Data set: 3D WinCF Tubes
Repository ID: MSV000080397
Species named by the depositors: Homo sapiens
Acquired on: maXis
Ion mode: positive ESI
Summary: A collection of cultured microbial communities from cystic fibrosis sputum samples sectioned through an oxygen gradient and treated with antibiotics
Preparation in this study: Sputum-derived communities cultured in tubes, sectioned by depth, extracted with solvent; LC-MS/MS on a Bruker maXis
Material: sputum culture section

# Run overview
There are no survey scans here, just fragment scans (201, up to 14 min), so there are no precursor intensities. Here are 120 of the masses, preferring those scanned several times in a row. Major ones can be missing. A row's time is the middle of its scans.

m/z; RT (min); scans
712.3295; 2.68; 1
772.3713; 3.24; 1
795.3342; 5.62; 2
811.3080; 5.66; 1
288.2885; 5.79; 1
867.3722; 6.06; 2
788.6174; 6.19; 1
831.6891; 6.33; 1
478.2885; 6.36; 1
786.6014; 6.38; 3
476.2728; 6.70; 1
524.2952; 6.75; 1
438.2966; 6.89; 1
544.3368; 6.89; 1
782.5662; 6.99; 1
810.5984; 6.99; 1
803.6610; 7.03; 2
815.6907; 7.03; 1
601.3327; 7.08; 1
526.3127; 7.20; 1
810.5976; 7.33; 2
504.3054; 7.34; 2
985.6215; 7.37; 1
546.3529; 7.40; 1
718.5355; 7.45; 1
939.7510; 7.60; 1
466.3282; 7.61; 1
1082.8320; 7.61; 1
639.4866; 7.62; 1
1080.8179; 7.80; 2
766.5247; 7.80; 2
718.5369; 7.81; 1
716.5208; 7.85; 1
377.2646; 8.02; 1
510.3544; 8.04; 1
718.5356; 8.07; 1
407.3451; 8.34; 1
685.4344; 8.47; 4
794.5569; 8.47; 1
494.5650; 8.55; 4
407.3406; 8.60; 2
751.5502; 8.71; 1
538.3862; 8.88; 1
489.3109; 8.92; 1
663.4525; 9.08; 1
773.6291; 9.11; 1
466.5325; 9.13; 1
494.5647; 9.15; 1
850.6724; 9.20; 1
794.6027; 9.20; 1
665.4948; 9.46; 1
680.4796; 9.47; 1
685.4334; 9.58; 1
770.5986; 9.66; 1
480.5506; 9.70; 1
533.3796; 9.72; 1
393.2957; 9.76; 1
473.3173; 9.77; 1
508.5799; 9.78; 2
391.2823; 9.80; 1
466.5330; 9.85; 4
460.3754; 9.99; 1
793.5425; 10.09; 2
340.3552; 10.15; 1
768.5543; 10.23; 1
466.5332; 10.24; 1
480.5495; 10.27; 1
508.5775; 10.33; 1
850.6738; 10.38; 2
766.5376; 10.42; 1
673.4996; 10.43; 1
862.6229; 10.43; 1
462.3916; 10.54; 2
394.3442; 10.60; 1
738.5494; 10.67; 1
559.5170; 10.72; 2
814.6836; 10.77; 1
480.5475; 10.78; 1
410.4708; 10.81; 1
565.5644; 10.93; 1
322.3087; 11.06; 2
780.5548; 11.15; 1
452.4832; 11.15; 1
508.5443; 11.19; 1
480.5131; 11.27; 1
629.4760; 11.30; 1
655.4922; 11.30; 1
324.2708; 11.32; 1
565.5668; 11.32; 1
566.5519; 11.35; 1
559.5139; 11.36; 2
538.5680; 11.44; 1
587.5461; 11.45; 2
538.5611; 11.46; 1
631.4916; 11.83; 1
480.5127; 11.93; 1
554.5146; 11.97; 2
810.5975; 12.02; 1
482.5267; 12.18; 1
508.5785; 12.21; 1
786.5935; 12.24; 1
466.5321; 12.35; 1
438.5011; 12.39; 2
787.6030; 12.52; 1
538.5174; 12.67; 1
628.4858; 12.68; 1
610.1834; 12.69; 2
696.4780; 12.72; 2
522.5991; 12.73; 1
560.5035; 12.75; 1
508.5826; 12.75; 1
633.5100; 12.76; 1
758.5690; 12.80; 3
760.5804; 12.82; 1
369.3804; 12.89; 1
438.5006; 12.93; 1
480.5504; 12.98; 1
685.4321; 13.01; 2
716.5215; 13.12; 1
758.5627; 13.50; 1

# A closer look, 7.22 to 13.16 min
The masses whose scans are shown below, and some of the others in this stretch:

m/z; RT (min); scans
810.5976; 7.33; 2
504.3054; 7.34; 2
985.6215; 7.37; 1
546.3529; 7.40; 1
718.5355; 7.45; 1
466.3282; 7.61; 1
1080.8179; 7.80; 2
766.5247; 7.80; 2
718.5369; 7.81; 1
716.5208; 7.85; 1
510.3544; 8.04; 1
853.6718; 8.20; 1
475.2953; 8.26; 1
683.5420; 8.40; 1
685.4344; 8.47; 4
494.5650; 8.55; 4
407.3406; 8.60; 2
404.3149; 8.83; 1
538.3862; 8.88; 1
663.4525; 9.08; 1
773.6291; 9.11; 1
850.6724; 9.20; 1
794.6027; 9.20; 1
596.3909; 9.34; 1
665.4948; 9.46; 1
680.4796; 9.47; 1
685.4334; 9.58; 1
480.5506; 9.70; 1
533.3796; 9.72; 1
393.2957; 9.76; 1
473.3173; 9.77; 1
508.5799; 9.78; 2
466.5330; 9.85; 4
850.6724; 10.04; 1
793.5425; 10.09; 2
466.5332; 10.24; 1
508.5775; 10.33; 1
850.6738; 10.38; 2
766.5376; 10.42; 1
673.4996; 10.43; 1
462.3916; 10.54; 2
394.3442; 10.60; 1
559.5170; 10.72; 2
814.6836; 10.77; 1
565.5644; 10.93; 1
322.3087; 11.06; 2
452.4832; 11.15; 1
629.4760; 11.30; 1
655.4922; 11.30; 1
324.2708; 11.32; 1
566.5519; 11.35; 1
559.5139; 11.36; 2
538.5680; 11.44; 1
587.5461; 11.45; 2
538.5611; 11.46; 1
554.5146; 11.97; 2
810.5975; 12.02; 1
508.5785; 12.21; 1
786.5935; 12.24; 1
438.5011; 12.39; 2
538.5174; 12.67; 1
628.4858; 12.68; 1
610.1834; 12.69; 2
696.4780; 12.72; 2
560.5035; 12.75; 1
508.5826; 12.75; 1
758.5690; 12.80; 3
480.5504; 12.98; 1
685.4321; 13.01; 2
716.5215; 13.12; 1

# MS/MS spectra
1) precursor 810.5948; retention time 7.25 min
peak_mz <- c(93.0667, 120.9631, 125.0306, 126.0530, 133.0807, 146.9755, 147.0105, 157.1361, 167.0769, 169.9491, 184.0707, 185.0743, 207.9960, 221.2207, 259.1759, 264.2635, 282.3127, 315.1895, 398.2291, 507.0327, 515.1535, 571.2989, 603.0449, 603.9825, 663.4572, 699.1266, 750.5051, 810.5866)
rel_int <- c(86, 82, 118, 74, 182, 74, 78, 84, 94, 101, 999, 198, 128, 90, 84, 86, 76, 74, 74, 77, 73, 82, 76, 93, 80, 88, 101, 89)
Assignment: Tentative composition C46H85NO8P+.

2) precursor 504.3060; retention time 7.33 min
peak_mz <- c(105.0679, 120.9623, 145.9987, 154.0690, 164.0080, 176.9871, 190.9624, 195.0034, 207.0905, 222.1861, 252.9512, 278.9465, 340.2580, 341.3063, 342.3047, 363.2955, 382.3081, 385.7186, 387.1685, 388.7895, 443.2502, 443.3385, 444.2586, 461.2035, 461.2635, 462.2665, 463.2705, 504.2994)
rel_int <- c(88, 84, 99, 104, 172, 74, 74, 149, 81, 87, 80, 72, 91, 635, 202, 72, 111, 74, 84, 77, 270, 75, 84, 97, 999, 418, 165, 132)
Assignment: Composition C23H48NNaO7P+; not identified further. Class: Glycerophospholipids.
Assigned peaks: 145.9987 C4H5NO3P+; 164.0080 C2H8NNaO4P+; 222.1861 C14H24NO+; 341.3063 C21H41O3+; 382.3081 C19H45NO4P+; 443.2502 C21H41NaO6P+ (C2H7NO lost); 461.2635 C21H43NaO7P+ (C2H5N lost); 504.2994 precursor

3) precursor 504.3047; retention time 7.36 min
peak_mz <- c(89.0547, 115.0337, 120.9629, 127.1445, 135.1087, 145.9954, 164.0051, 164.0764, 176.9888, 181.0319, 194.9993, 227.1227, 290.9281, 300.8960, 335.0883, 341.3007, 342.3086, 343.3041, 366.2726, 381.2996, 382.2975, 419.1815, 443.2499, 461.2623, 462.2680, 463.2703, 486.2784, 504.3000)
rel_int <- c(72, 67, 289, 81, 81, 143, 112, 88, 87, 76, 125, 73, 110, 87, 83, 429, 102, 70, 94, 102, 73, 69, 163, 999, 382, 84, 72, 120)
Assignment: Likely the lipid LPE 18:0 (C23H48NO7P, [M+Na]+).
Assigned peaks: 227.1227 C10H20NaO4+; 443.2499 C21H41NaO6P+ (C2H7NO lost); 461.2623 C21H43NaO7P+ (C2H5N lost); 504.3000 precursor

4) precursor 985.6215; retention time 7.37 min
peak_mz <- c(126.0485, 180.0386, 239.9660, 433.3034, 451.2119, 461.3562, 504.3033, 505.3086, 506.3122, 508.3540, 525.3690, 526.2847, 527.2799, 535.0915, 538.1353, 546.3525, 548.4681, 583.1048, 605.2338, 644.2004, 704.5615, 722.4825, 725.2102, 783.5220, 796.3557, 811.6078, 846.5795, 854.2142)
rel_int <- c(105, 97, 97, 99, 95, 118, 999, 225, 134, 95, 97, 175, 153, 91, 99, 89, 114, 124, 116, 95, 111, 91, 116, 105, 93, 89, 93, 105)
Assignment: Appears at about the same time as scan 3, and together they fit one molecule, C23H48NO7P, as [M+Na]+ there and [2M+Na]+ here. That would make the ion C46H96N2NaO14P2+.
Assigned peaks: 180.0386 C3H12NNaO4P+

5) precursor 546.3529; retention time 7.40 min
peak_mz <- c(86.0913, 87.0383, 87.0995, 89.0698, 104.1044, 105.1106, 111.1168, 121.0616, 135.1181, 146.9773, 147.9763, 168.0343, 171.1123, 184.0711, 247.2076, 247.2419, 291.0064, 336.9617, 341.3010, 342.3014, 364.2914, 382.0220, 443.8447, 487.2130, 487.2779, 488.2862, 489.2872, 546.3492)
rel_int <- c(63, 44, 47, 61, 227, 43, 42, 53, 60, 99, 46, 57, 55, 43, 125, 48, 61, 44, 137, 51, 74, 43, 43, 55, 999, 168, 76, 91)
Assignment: Likely the lipid LPC 18:0 (C26H54NO7P, [M+Na]+).
Assigned peaks: 111.1168 C8H15+; 121.0616 C6H10NaO+; 147.9763 CH4NNaO4P+; 247.2419 C18H31+; 341.3010 C21H41O3+; 487.2779 C23H45NaO7P+ (C3H9N lost); 546.3492 precursor

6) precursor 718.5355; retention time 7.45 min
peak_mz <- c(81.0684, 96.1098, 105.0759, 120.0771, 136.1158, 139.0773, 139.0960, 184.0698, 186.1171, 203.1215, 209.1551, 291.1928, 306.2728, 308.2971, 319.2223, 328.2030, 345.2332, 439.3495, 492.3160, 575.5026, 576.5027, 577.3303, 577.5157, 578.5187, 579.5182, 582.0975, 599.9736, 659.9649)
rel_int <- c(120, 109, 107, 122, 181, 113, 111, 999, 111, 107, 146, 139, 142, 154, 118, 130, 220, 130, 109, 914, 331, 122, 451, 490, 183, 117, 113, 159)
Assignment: Tentative composition C39H77NO8P+. Class: Glycerophospholipids.
Assigned peaks: 81.0684 C6H9+; 291.1928 C18H27O3+; 439.3495 C23H52O5P+; 575.5026 C37H67O4+; 577.5157 C37H69O4+

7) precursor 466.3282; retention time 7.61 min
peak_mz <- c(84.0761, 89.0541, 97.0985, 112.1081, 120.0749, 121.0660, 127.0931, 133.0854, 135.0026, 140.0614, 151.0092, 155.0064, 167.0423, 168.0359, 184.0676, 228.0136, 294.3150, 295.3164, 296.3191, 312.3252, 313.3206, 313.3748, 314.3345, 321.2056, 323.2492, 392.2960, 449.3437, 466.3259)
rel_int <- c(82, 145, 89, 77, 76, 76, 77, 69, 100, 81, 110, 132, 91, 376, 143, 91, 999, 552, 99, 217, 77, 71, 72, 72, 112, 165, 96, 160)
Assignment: Composition C23H49NO6P+; not identified further.

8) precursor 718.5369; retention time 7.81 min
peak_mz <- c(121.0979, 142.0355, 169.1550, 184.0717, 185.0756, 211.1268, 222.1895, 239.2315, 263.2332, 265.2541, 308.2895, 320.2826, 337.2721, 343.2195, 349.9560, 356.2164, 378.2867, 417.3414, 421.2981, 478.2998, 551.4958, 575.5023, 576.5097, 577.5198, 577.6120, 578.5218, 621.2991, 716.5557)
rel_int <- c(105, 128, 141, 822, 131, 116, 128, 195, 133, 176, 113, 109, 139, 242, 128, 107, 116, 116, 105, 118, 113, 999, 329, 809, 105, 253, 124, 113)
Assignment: Composition C39H77NO8P+; not identified further. Class: Glycerophospholipids.
Assigned peaks: 337.2721 C21H37O3+; 356.2164 C15H35NO6P+; 575.5023 C37H67O4+; 576.5097 C33H71NO4P+; 577.5198 C37H69O4+

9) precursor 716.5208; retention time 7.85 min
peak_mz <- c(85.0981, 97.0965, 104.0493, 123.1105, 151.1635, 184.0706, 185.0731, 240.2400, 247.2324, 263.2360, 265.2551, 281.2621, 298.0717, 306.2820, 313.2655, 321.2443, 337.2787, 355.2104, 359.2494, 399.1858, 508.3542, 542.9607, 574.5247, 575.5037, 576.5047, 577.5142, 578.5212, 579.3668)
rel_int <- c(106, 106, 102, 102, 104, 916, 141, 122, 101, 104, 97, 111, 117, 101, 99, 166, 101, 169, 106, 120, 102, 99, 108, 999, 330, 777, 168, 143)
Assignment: Composition C39H75NO8P+; not identified further.

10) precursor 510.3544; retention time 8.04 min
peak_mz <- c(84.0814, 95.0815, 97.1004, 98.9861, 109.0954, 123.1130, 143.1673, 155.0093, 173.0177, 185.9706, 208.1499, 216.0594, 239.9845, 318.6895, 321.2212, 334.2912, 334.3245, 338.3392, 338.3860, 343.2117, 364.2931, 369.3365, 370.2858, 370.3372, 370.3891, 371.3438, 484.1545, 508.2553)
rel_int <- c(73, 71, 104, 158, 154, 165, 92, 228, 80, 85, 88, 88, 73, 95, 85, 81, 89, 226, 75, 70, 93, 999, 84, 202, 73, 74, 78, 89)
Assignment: Composition C25H53NO7P+; not identified further. Class: Glycerophospholipids.
Assigned peaks: 84.0814 C5H10N+; 97.1004 C7H13+; 155.0093 C3H8O5P+; 334.2912 C18H40NO4+; 338.3392 C22H44NO+; 364.2931 C19H43NO3P+; 369.3365 C23H45O3+

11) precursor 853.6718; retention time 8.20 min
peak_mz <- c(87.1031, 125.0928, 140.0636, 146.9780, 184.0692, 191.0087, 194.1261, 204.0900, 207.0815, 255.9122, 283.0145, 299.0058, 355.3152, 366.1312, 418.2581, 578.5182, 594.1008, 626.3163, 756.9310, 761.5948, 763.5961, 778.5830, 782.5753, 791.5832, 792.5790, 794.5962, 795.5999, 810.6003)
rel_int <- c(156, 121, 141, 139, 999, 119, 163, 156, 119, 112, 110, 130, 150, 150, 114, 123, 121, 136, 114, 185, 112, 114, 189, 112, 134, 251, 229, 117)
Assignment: Tentative composition C47H95N2NaO7P+. Another ion of the same compound would help confirm this.
Assigned peaks: 125.0928 C6H14NaO+; 207.0815 C15H11O+; 763.5961 C44H85NaO6P+ (C3H10N2O lost); 794.5962 C44H86NNaO7P+ (C3H9N lost); 795.5999 C43H85N2NaO7P+ (C4H10 lost)

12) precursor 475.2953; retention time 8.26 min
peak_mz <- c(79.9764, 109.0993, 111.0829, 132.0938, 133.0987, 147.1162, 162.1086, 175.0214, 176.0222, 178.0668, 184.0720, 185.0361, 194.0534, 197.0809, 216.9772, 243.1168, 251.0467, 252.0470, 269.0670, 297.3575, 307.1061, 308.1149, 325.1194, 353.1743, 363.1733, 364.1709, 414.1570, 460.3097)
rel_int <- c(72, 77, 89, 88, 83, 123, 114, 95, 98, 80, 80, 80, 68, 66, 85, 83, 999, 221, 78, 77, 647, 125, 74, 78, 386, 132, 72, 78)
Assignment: Tentative composition C28H44O4P+. Class: Organic phosphoric acids and derivatives.
Structure candidates for C28H43O4P [M+H]+, most likely first: 0.20 CC(C)(C)CC(C)(C)c1ccc(OP(=O)(O)Oc2ccc(C(C)(C)CC(C)(C)C)cc2)cc1; 0.06 bis(2,4-ditert-butylphenyl) hydrogen phosphate, CC(C)(C)c1ccc(OP(=O)(O)Oc2ccc(C(C)(C)C)cc2C(C)(C)C)c(C(C)(C)C)c1; 0.04 bis(4-octylphenyl) hydrogen phosphate, CCCCCCCCc1ccc(OP(=O)(O)Oc2ccc(CCCCCCCC)cc2)cc1; 0.70 not listed
Assigned peaks: 147.1162 C11H15+; 185.0361 C8H10O3P+; 243.1168 C19H15+; 307.1061 C16H20O4P+; 363.1733 C20H28O4P+

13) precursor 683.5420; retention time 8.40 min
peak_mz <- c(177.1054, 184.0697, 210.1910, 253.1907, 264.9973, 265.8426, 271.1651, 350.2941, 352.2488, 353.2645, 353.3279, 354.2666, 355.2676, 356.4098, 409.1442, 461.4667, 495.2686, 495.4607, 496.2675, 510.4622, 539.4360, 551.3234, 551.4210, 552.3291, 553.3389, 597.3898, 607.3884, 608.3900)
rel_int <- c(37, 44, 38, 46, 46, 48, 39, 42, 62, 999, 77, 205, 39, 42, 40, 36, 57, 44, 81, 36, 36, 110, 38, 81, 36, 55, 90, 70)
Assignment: Composition C38H76NaO8+; not identified further. This scan alone may not settle the call.

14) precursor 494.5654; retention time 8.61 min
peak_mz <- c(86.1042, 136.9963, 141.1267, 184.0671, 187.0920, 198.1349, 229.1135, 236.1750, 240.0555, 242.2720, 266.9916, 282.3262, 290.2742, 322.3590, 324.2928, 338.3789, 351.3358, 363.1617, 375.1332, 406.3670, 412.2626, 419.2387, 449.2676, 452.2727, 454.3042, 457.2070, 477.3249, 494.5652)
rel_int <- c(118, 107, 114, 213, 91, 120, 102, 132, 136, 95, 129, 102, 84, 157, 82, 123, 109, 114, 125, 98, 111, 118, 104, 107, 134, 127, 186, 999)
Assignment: Tentative composition C34H72N+. Much of the strong signal is not assigned to this ion.

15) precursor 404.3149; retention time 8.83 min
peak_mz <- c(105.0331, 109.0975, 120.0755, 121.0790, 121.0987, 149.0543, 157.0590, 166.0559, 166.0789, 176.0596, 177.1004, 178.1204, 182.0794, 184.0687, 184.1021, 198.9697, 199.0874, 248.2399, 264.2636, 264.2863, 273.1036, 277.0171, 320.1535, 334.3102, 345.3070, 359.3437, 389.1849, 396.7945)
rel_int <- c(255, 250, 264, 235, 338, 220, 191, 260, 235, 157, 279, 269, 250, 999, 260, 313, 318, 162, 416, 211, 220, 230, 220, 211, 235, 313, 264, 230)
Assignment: Tentative composition C25H42NO3+. Much of the strong signal is not assigned to this ion.

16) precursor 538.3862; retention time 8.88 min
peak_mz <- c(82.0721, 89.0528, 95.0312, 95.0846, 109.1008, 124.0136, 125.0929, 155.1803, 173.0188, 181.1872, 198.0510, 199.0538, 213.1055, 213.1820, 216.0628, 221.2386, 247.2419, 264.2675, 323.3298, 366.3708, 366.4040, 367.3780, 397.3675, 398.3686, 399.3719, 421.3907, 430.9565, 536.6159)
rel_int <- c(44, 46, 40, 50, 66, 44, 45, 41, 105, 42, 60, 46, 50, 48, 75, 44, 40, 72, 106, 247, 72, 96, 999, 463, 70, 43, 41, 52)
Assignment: [M+H]+ of LPE 22:0, C27H56NO7P (rule-based lipid annotation).
Assigned peaks: 95.0846 C7H11+; 109.1008 C8H13+; 155.1803 C11H23+; 198.0510 C5H13NO5P+; 216.0628 C5H15NO6P+; 247.2419 C18H31+; 264.2675 C18H34N+; 323.3298 C22H43O+; 366.3708 C24H48NO+; 397.3675 C25H49O3+

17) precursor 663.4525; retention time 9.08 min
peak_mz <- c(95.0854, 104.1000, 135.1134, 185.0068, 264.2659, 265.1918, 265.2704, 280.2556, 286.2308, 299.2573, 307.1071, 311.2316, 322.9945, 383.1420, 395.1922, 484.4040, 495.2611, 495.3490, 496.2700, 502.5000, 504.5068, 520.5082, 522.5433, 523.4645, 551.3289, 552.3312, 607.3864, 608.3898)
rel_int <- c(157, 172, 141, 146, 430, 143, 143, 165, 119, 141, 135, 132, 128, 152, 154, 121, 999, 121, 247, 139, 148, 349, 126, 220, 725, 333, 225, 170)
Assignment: Tentatively Tris(2,4-di-tert-butylphenyl)phosphate, CC(C)(C)c1ccc(OP(=O)(Oc2ccc(C(C)(C)C)cc2C(C)(C)C)Oc2ccc(C(C)(C)C)cc2C(C)(C)C)c(C(C)(C)C)c1 (C42H63O4P, [M+H]+).

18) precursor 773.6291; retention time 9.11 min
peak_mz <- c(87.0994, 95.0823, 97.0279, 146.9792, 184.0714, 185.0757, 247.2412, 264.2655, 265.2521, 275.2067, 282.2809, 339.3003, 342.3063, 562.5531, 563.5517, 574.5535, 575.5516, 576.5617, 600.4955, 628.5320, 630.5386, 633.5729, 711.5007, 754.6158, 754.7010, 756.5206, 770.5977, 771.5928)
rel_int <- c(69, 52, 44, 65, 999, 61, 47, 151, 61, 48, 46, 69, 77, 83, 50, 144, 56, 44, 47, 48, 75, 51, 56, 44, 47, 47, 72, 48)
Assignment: Tentative composition C44H87NO7P+. What was isolated is the M+1 isotope of that ion.

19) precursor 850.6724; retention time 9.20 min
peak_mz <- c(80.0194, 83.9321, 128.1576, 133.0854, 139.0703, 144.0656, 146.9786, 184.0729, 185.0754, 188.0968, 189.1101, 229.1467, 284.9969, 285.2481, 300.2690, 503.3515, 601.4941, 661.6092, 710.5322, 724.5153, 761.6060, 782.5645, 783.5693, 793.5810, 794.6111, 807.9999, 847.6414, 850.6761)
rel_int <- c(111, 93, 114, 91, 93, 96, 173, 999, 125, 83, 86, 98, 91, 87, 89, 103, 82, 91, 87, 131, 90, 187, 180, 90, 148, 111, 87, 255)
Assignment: Tentatively the lipid PC O-42:5 (C50H92NO7P, [M+H]+). This scan alone may not settle the call.
Assigned peaks: 144.0656 C6H10NO3+; 189.1101 C9H17O4+; 300.2690 C21H34N+; 601.4941 C35H70O5P+; 661.6092 C43H81O4+

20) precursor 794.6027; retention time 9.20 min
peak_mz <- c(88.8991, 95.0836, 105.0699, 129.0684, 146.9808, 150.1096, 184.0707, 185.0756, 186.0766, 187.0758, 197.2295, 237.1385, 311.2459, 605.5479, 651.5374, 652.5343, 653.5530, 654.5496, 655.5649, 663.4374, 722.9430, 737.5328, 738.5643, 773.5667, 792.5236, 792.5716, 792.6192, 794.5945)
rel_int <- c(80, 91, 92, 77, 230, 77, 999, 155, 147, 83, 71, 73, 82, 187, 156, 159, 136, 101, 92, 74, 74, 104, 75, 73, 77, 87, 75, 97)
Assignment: Tentative composition C46H85NO7P+.

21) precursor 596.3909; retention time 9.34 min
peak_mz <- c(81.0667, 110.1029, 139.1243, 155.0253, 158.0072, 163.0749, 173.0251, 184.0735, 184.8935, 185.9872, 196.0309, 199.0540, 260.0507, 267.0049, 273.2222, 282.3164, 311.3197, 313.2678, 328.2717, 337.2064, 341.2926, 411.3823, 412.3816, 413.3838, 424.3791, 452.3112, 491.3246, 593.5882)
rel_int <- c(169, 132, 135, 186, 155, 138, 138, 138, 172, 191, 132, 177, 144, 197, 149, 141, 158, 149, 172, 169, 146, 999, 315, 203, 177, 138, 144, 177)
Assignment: Likely the lipid LPS 23:0 (C29H58NO9P, [M+H]+). This scan alone may not settle the call.
Assigned peaks: 158.0072 C5H4NO5+; 163.0749 C10H11O2+; 273.2222 C19H29O+; 282.3164 C19H40N+; 411.3823 C26H51O3+; 424.3791 C26H50NO3+; 452.3112 C22H47NO6P+

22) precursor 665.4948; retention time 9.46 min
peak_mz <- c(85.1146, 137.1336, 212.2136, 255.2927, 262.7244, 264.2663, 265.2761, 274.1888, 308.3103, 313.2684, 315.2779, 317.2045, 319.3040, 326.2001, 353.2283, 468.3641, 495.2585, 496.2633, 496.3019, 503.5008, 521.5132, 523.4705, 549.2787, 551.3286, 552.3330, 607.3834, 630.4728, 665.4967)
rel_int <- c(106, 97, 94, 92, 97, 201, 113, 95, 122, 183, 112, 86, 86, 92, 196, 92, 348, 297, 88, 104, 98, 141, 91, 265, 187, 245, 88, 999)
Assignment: Tentative composition C35H71NO8P+. What was isolated is the M+1 isotope of that ion.

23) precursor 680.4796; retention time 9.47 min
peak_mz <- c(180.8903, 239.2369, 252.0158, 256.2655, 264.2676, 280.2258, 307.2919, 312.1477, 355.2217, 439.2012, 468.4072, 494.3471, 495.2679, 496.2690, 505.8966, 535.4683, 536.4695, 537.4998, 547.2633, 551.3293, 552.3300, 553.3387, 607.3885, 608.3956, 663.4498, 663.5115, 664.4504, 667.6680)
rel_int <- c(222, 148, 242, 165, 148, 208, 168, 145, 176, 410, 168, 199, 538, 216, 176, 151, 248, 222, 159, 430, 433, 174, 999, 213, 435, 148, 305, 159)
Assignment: Tentative composition C42H67NO4P+. Class: Organic phosphoric acids and derivatives.
Assigned peaks: 239.2369 C16H31O+; 264.2676 C18H34N+; 439.2012 C26H32O4P+; 495.2679 C30H40O4P+; 537.4998 C38H65O+; 551.3293 C34H48O4P+; 553.3387 C34H50O4P+; 607.3885 C38H56O4P+ (C4H11N lost); 663.4498 C42H64O4P+ (NH3 lost); 664.4504 C41H63NO4P+ (CH4 lost)

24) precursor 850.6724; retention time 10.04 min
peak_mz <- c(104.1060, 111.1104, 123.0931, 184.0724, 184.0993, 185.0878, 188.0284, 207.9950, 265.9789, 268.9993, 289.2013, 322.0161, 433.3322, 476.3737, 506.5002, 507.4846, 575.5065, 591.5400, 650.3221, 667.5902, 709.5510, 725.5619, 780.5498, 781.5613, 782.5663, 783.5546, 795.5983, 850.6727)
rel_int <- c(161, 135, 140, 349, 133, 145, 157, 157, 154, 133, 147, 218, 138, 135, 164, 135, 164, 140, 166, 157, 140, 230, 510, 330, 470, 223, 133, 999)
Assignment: Level 3: PC O-42:5 | C50H92NO7P | [M+H]+. Only the total of carbons and double bonds is known.
Assigned peaks: 104.1060 C5H14NO+; 476.3737 C29H50NO4+; 575.5065 C37H67O4+; 709.5510 C42H78O6P+; 850.6727 precursor

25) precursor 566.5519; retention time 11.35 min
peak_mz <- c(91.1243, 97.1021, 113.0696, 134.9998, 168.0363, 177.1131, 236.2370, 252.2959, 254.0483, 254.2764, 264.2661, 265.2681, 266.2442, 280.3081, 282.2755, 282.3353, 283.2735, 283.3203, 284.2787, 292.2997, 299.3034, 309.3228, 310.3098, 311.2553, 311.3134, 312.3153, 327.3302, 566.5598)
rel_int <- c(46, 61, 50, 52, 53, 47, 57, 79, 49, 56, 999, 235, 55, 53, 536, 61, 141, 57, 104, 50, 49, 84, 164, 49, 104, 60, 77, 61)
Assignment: ceramide; Cer 18:1;O2/18:0; C36H71NO3; [M+H]+. Double-bond positions are not determined.
Assigned peaks: 97.1021 C7H13+; 236.2370 C16H30N+; 264.2661 C18H34N+; 292.2997 C20H38N+; 310.3098 C20H40NO+; 311.2553 C19H35O3+

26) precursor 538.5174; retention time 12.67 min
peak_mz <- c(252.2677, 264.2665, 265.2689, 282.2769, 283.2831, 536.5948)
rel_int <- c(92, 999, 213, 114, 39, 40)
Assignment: The fragments point to ceramide: Cer 18:1;O2/16:0, C34H67NO3, [M+H]+.
Assigned peaks: 252.2677 C17H34N+; 264.2665 C18H34N+; 282.2769 C18H36NO+

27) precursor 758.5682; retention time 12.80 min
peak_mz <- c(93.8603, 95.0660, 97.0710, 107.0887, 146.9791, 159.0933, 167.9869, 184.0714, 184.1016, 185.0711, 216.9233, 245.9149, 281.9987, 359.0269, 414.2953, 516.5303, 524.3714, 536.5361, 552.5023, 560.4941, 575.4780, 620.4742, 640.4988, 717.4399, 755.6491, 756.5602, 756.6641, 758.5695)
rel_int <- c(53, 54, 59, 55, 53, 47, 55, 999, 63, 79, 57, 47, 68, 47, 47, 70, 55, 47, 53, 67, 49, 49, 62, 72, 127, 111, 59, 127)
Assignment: Lipid PC 34:2 (C42H80NO8P, [M+H]+); chains and positions are not fixed.
Assigned peaks: 524.3714 C26H55NO7P+; 536.5361 C35H70NO2+; 640.4988 C37H71NO5P+; 758.5695 precursor

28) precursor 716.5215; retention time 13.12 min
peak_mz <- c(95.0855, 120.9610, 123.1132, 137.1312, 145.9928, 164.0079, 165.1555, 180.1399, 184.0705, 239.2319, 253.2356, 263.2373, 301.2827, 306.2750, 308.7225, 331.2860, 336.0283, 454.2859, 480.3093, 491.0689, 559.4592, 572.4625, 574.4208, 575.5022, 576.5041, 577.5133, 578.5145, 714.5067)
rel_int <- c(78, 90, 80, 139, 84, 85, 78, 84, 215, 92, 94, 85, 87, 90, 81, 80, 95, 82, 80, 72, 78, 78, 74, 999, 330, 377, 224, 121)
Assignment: Composition C39H75NO8P+; not identified further. Class: Glycerophospholipids.
Assigned peaks: 95.0855 C7H11+; 137.1312 C10H17+; 263.2373 C18H31O+; 480.3093 C23H47NO7P+; 574.4208 C31H61NO6P+; 575.5022 C37H67O4+; 578.5145 C36H68NO4+

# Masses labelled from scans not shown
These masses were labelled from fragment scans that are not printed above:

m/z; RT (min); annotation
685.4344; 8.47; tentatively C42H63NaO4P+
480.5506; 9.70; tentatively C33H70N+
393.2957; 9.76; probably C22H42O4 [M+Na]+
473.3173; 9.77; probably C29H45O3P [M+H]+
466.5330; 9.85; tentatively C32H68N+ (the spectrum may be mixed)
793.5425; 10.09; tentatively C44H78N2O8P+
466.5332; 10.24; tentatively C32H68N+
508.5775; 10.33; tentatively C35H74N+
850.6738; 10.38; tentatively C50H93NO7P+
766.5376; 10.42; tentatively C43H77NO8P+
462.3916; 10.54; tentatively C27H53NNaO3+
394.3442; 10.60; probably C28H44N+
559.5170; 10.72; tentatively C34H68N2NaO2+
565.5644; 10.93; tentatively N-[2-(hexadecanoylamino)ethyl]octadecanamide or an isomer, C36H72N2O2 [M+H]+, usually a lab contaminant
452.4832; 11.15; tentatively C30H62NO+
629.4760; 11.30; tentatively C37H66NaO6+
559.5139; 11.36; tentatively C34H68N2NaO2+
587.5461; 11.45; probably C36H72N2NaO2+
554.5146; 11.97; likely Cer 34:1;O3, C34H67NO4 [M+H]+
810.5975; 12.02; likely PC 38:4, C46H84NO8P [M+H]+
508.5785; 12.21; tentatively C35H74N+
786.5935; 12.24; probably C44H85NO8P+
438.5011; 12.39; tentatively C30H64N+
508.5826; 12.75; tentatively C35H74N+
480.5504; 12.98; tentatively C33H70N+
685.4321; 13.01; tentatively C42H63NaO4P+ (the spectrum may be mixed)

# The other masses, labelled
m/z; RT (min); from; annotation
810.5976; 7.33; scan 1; tentatively C46H85NO8P+
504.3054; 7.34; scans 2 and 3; likely LPE 18:0, C23H48NO7P [M+Na]+
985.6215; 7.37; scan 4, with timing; probably [2M+Na]+ of the molecule that gives 504.3054 (likely LPE 18:0)
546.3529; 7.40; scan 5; likely LPC 18:0, C26H54NO7P [M+Na]+
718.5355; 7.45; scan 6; tentatively C39H77NO8P+
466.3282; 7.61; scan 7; probably C23H49NO6P+
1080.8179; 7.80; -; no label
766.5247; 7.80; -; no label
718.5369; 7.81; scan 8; C39H77NO8P+
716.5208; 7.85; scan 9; probably C39H75NO8P+
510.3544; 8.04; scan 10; C25H53NO7P+
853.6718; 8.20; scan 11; tentatively C47H95N2NaO7P+
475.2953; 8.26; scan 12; tentatively C28H44O4P+
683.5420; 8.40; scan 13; probably C38H76NaO8+
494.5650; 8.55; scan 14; tentatively C34H72N+ (the spectrum may be mixed)
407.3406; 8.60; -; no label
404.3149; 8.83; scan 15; tentatively C25H42NO3+ (the spectrum may be mixed)
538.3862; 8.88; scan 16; LPE 22:0, C27H56NO7P [M+H]+
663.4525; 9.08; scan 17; tentatively Tris(2,4-di-tert-butylphenyl)phosphate, C42H63O4P [M+H]+, usually a lab contaminant
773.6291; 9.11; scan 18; perhaps an isotope peak of C44H87NO7P+
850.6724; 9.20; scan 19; tentatively PC O-42:5, C50H92NO7P [M+H]+
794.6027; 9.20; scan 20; tentatively C46H85NO7P+
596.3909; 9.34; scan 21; likely LPS 23:0, C29H58NO9P [M+H]+
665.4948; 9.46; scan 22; perhaps an isotope peak of C35H71NO8P+
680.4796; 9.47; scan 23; tentatively C42H67NO4P+
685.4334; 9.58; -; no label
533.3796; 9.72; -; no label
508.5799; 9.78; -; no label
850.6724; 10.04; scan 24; PC O-42:5, C50H92NO7P [M+H]+
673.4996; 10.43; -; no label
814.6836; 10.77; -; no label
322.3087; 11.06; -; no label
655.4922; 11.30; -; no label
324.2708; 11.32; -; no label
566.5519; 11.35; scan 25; Cer 18:1;O2/18:0, C36H71NO3 [M+H]+
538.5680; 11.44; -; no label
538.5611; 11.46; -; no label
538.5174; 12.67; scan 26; Cer 18:1;O2/16:0, C34H67NO3 [M+H]+
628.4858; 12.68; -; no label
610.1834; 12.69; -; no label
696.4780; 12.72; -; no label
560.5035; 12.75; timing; probably [M+Na]+ of the molecule that gives 538.5174 (Cer 18:1;O2/16:0)
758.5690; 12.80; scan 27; PC 34:2, C42H80NO8P [M+H]+
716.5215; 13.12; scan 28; C39H75NO8P+

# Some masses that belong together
- At 7.34 min, 2 masses probably come from one molecule, likely LPE 18:0 (C23H48NO7P): 504.3054 [M+Na]+ and 985.6215 [2M+Na]+.
- At 12.67 min, 2 masses probably come from one molecule, Cer 18:1;O2/16:0 (C34H67NO3): 538.5174 [M+H]+ and 560.5035 [M+Na]+.